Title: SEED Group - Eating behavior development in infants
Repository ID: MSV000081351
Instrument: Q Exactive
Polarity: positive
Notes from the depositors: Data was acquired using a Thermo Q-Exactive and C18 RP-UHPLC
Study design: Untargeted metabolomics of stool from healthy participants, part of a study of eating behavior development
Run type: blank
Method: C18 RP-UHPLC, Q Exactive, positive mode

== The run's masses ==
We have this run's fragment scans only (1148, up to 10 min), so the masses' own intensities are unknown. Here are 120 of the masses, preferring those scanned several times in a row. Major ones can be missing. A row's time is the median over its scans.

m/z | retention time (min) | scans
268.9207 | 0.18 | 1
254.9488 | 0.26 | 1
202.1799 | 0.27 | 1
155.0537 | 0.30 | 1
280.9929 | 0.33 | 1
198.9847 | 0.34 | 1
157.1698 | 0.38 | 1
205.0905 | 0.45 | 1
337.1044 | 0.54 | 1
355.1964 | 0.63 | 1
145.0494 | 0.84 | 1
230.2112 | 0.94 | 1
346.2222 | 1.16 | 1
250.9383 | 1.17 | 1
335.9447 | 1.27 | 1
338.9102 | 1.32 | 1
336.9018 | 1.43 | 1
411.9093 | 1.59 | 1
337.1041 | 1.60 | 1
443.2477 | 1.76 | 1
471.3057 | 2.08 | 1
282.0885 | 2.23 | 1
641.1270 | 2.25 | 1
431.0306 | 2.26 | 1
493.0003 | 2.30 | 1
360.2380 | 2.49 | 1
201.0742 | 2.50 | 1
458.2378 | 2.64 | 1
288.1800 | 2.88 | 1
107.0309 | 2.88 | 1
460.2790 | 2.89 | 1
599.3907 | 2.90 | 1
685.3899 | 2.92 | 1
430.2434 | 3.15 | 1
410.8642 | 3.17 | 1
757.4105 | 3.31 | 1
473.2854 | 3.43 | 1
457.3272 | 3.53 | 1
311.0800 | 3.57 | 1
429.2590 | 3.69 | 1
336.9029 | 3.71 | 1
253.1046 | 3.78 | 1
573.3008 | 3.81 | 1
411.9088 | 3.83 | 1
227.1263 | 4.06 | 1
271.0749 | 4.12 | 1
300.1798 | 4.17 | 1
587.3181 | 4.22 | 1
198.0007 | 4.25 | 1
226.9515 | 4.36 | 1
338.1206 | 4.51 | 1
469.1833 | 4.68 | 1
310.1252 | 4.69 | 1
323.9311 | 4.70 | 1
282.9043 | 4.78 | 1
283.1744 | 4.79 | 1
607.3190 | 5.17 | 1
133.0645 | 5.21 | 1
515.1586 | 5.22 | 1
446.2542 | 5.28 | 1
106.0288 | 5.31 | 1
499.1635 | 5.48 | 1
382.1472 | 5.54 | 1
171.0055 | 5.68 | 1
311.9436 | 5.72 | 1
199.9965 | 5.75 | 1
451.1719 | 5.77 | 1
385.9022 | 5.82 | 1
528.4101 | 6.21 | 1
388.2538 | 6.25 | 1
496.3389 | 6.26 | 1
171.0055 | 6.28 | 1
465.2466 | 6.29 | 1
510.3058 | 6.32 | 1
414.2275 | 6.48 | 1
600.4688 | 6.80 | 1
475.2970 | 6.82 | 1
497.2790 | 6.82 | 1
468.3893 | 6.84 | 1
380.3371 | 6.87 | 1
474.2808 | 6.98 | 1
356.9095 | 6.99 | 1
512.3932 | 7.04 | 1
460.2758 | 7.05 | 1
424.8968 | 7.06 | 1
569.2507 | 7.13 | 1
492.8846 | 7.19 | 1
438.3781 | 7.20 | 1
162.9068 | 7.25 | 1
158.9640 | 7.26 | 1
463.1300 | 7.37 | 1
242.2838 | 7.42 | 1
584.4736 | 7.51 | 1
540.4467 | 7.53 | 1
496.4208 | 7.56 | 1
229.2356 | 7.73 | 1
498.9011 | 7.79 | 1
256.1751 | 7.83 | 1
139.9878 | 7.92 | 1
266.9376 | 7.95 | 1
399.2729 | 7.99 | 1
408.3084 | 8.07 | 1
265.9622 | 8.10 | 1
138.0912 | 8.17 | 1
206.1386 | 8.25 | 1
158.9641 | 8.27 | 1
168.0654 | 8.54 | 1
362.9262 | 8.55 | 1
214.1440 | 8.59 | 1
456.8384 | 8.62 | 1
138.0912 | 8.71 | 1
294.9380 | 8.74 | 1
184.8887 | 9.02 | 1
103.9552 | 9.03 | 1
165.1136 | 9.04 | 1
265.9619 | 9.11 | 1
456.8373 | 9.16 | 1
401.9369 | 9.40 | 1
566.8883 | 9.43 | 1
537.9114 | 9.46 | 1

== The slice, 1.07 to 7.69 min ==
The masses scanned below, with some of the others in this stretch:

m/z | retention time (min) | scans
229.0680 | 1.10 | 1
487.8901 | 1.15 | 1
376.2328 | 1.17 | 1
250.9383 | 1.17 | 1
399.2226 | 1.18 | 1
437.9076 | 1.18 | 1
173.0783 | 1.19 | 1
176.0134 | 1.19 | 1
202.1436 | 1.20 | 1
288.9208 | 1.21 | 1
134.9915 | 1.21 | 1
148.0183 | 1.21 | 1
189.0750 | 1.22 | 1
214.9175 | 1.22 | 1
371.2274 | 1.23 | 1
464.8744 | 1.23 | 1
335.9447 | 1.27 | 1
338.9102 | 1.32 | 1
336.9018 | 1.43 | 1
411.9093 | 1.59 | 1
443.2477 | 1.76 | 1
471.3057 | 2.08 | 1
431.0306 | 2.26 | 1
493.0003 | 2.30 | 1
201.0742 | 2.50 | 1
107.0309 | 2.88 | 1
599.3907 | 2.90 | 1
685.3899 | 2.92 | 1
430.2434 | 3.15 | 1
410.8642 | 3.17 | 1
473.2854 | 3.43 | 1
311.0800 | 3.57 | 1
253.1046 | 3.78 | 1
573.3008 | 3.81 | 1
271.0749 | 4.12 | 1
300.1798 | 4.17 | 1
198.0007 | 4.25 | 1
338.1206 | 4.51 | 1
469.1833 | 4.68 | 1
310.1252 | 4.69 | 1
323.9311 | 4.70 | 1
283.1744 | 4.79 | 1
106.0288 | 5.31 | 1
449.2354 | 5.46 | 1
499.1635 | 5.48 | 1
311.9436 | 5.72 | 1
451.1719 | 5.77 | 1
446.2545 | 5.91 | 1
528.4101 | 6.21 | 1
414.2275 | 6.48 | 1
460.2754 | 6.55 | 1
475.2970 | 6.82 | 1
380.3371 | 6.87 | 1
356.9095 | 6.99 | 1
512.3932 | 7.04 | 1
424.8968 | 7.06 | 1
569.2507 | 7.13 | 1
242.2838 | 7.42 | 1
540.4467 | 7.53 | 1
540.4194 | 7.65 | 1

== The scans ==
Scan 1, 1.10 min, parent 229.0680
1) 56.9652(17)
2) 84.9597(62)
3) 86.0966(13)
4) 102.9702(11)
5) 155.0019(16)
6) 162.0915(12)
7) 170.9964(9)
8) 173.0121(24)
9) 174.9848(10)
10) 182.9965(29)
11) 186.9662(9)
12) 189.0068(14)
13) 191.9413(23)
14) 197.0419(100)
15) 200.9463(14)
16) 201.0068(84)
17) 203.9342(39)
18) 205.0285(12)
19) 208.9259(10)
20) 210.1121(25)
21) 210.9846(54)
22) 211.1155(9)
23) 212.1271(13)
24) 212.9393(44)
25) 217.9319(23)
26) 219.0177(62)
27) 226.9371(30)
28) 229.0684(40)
Neutral losses: CH4O to 197.0419. Formula: undetermined. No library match.

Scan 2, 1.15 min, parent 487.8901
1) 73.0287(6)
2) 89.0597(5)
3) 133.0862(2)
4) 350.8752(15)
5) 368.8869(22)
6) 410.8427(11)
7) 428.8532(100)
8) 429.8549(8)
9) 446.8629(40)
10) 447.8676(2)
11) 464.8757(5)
Likely inorganic or metal-containing ion.

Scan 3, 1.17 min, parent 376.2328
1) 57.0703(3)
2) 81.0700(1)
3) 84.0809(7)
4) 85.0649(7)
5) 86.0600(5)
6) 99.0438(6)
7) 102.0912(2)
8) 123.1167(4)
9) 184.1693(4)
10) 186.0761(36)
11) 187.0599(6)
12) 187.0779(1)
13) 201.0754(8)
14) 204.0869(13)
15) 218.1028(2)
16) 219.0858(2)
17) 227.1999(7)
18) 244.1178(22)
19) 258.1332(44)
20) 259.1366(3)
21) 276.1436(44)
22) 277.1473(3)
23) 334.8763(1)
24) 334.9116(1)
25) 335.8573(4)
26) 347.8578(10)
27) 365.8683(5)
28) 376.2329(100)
Formula candidates: C18H34NO7+ 0.78. If C18H34NO7+: assigned product ions: 276.1436 C12H22NO6+, 258.1332 C12H20NO5+, 244.1178 C11H18NO5+, 227.1999 C14H27O2+, 204.0869 C8H14NO5+, 201.0754 C9H13O5+, 187.0599 C8H11O5+, 186.0761 C8H12NO4+, 184.1693 C11H22NO+, 123.1167 C9H15+, 99.0438 C5H7O2+, 85.0649 C5H9O+, 57.0703 C4H9+. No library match.

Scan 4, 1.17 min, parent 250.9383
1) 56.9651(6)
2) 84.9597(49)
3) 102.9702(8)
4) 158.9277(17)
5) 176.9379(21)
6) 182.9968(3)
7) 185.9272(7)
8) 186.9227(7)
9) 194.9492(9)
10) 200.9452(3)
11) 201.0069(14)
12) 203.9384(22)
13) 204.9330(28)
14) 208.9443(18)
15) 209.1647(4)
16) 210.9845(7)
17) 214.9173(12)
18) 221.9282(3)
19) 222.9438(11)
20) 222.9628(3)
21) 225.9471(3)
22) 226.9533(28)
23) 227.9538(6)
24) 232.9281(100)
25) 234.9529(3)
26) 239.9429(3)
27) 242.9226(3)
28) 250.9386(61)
Likely inorganic or metal-containing ion.

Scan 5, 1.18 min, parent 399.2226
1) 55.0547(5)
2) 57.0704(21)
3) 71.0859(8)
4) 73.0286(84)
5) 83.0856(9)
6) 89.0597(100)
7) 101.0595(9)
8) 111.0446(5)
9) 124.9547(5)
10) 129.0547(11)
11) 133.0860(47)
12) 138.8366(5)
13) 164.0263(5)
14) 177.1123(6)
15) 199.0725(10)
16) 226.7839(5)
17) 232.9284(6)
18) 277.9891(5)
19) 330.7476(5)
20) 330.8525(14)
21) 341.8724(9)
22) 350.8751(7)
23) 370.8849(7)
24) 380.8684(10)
Likely formula C17H34O10 ([M+H]+, ion C17H35O10+).
Chance of each structure for C17H34O10 [M+H]+:
  O=COCCOCCOCCOCCOCCOCCOCCOCCO (in silico): 17%
  O=C(O)CCOCCOCCOCCOCCOCCOCCOCCO: 15%
  other: 68%
Peak formulas, by exact mass:
  55.0547 = C4H7+
  57.0704 = C4H9+
  71.0859 = C5H11+
  73.0286 = C3H5O2+
  83.0856 = C6H11+
  89.0597 = C4H9O2+
  101.0595 = C5H9O2+
  111.0446 = C6H7O2+
  129.0547 = C6H9O3+
  133.0860 = C6H13O3+
  177.1123 = C8H17O4+

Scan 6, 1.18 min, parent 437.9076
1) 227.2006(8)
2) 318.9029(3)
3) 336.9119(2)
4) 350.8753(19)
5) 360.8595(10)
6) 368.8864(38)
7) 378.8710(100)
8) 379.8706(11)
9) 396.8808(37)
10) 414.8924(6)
Likely inorganic or metal-containing ion.

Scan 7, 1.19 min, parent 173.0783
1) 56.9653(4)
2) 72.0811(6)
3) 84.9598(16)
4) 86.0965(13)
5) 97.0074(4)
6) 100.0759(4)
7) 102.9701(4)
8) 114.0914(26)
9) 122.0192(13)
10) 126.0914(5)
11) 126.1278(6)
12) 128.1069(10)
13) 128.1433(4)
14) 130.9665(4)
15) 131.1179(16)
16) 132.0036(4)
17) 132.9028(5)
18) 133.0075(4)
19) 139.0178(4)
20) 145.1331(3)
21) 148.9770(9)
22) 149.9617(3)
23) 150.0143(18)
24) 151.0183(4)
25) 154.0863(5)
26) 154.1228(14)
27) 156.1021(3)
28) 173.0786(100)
Small ions: 100.0759 C5H10NO+. Formula: undetermined. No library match.

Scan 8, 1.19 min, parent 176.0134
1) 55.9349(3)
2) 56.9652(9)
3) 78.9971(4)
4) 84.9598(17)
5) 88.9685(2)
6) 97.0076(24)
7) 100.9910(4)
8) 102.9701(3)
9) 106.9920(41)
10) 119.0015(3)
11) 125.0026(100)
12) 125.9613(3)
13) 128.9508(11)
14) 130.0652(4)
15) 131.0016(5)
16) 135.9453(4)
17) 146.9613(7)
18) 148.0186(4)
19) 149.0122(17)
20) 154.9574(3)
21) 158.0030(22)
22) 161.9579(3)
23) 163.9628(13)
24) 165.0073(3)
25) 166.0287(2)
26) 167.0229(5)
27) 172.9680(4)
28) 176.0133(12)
Likely calcium adduct ion: CaC6H6N3O+.

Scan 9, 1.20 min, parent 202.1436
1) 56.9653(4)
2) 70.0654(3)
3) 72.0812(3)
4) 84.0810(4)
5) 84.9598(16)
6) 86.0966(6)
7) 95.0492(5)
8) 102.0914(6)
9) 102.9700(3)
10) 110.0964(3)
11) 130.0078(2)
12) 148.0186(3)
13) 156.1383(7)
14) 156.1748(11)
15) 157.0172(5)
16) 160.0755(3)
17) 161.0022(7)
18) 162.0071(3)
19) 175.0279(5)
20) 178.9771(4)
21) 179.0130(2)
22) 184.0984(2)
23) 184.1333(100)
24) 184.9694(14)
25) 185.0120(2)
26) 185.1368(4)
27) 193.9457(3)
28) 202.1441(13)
Tentative composition C10H20NO3+.
Peak formulas, by exact mass:
  84.0810 = C5H10N+
  86.0966 = C5H12N+
  95.0492 = C6H7O+
  102.0914 = C5H12NO+
  156.1383 = C9H18NO+
  184.1333 = C10H18NO2+
  202.1441 = C10H20NO3+ precursor

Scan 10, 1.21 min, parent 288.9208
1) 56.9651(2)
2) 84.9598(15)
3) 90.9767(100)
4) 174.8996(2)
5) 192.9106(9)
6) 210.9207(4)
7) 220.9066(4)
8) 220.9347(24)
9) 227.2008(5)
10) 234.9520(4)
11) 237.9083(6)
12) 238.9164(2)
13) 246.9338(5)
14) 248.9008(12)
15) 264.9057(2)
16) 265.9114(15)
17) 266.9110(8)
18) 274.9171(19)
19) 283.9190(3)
Likely inorganic or metal-containing ion.

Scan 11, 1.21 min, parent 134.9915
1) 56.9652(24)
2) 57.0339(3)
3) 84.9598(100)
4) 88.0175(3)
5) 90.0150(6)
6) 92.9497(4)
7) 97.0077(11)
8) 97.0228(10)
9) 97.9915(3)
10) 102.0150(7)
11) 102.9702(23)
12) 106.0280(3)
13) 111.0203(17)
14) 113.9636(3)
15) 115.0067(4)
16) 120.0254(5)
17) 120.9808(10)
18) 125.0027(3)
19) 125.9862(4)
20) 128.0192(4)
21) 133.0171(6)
Likely inorganic or metal-containing ion. A better scan would help confirm this.

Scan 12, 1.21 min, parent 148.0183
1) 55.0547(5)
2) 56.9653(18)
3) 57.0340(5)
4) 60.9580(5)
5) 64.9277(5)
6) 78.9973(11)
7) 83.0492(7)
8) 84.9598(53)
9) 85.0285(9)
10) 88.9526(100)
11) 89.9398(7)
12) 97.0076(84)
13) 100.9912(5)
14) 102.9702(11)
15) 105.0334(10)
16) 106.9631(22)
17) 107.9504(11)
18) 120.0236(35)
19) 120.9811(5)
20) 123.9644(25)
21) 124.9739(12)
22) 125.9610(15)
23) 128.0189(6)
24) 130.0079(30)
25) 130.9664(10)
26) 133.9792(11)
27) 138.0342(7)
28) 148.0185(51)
Neutral losses: H2O to 130.0079, CO to 120.0236. Small ions: 85.0285 C4H5O2+, 83.0492 C5H7O+, 57.0340 C3H5O+, 55.0547 C4H7+. Formula: undetermined. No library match.

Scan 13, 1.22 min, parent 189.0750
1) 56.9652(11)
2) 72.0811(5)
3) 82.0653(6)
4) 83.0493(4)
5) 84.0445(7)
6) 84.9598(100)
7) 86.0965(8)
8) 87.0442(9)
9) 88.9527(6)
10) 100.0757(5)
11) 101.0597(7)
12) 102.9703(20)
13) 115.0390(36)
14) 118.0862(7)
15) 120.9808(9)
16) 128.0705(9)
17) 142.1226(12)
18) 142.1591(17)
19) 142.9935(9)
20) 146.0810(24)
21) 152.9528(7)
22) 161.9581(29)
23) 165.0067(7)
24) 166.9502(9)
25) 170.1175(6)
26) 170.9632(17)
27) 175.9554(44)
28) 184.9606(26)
Tentative composition C8H13O5+. The call may need more than this one scan. Much of the strong signal is not assigned to this ion.

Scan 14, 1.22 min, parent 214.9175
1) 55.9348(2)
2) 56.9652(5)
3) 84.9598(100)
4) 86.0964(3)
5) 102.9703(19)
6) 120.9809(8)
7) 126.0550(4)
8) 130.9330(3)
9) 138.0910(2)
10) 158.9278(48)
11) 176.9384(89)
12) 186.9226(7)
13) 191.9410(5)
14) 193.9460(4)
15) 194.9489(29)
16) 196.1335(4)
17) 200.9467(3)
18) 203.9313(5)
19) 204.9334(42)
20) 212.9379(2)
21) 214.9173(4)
Likely inorganic or metal-containing ion.

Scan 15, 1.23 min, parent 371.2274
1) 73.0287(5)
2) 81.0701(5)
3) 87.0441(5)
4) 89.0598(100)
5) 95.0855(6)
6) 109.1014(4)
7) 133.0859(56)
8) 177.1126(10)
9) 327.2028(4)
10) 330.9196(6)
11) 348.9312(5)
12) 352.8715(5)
[M+H]+ of C16H34O9, probably Octaethylene glycol, OCCOCCOCCOCCOCCOCCOCCOCCO.
Chance of each structure for C16H34O9 [M+H]+:
  Octaethylene glycol, OCCOCCOCCOCCOCCOCCOCCOCCO: 89%
  other: 11%
Peak formulas, by exact mass:
  73.0287 = C3H5O2+
  81.0701 = C6H9+
  87.0441 = C4H7O2+
  89.0598 = C4H9O2+
  95.0855 = C7H11+
  109.1014 = C8H13+
  133.0859 = C6H13O3+
  177.1126 = C8H17O4+
  327.2028 = C14H31O8+

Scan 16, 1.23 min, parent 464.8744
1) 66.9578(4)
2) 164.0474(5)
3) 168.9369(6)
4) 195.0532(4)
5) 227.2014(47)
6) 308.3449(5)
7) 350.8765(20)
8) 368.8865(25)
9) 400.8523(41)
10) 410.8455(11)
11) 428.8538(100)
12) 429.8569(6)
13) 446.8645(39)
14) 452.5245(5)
Likely inorganic or metal-containing ion.

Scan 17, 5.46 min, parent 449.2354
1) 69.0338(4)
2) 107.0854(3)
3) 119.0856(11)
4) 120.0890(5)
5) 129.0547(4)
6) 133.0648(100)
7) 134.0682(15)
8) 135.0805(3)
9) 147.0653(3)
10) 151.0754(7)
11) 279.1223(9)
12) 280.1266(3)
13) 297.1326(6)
Small ions: 119.0856 C9H11+. Formula: undetermined. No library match.

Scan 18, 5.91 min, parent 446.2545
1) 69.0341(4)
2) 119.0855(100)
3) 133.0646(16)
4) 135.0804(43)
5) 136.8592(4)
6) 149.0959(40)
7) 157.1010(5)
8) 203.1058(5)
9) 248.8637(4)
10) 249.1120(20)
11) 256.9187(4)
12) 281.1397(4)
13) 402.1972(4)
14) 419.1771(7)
Tentative composition C25H36NO6+.
Peak formulas, by exact mass:
  119.0855 = C9H11+
  133.0646 = C9H9O+
  135.0804 = C9H11O+
  149.0959 = C10H13O+
  157.1010 = C12H13+
  203.1058 = C13H15O2+
  249.1120 = C14H17O4+
  281.1397 = C15H21O5+

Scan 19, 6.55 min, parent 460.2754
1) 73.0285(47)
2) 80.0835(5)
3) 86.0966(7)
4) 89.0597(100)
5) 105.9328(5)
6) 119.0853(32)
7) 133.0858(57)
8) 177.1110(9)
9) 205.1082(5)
Likely formula C19H38O11 ([M+NH4]+, ion C19H42NO11+). A better scan would help confirm this.
Chance of each structure for C19H38O11 [M+NH4]+:
  O=COCCOCCOCCOCCOCCOCCOCCOCCOCCO (in silico): 17%
  other: 83%
Peak formulas, by exact mass:
  73.0285 = C3H5O2+
  89.0597 = C4H9O2+
  119.0853 = C9H11+
  133.0858 = C6H13O3+

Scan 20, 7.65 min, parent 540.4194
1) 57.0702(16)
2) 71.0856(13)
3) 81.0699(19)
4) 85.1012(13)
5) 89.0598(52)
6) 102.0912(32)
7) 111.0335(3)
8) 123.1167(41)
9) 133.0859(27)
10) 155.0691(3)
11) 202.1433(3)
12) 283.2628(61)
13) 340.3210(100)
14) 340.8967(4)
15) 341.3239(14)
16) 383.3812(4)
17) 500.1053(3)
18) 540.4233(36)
Small ions: 133.0859 C6H13O3+, 123.1167 C9H15+, 89.0598 C4H9O2+, 85.1012 C6H13+, 81.0699 C6H9+, 71.0856 C5H11+, 57.0702 C4H9+. Often a marker: 133.0859 (polyethylene glycol unit), 89.0598 (polyethylene glycol unit); isomers are possible. Formula: undetermined. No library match.

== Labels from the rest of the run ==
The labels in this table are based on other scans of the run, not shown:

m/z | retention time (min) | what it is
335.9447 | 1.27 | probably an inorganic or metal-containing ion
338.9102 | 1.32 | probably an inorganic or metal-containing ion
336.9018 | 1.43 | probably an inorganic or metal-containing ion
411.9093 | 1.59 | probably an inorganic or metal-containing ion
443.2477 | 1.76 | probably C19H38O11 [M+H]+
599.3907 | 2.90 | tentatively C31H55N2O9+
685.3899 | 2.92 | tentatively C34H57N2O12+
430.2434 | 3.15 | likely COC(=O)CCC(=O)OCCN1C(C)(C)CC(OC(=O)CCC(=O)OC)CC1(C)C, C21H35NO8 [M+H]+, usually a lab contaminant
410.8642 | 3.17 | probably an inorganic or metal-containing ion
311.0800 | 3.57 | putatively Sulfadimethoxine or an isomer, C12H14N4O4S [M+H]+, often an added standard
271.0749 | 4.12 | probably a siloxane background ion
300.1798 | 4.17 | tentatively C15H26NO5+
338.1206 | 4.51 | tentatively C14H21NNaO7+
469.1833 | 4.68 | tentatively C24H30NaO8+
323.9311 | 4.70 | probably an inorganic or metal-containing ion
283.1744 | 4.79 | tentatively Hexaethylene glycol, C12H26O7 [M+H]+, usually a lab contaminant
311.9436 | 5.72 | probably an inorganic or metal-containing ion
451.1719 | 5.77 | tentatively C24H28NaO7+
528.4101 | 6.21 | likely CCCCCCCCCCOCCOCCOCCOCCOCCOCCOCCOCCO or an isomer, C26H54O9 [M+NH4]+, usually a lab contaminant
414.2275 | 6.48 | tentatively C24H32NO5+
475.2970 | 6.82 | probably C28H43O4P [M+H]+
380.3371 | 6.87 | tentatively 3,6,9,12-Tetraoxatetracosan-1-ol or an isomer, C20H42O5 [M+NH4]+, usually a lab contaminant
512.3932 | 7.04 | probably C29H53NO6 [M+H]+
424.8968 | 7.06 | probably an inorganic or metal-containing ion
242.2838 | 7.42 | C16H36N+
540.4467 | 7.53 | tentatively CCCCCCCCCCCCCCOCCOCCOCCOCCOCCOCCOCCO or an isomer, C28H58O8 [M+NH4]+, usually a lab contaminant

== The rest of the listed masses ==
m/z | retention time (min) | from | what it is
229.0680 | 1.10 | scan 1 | unknown
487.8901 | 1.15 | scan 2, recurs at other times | probably an inorganic or metal-containing ion (perhaps background, or a peak's tail)
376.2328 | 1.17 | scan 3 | unknown
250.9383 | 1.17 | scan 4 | probably an inorganic or metal-containing ion
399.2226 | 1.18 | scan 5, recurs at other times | probably C17H34O10 [M+H]+ (perhaps background, or a peak's tail)
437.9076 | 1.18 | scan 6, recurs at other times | probably an inorganic or metal-containing ion (perhaps background, or a peak's tail)
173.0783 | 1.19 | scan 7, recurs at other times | unknown (perhaps background, or a peak's tail)
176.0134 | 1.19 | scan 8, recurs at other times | probably a calcium adduct ion (perhaps background, or a peak's tail)
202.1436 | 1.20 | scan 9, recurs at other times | tentatively C10H20NO3+ (perhaps background, or a peak's tail)
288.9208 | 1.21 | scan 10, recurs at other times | probably an inorganic or metal-containing ion (perhaps background, or a peak's tail)
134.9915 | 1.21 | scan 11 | probably an inorganic or metal-containing ion
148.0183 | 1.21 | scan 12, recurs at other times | unknown (perhaps background, or a peak's tail)
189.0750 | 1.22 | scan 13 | tentatively C8H13O5+ (the spectrum may be mixed)
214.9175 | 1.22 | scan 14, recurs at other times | probably an inorganic or metal-containing ion (perhaps background, or a peak's tail)
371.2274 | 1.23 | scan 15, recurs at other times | likely Octaethylene glycol, C16H34O9 [M+H]+, usually a lab contaminant (perhaps background, or a peak's tail)
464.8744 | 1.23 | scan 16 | probably an inorganic or metal-containing ion
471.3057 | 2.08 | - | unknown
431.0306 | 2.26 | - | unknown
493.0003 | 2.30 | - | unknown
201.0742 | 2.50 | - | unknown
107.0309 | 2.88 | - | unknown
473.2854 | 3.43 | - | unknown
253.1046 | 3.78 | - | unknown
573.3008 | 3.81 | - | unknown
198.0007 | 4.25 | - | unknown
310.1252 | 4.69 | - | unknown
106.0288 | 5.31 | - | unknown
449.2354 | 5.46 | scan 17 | unknown
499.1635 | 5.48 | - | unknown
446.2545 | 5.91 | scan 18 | tentatively C25H36NO6+
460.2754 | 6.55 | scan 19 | probably C19H38O11 [M+NH4]+
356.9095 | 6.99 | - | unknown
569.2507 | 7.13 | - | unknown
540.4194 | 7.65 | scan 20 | unknown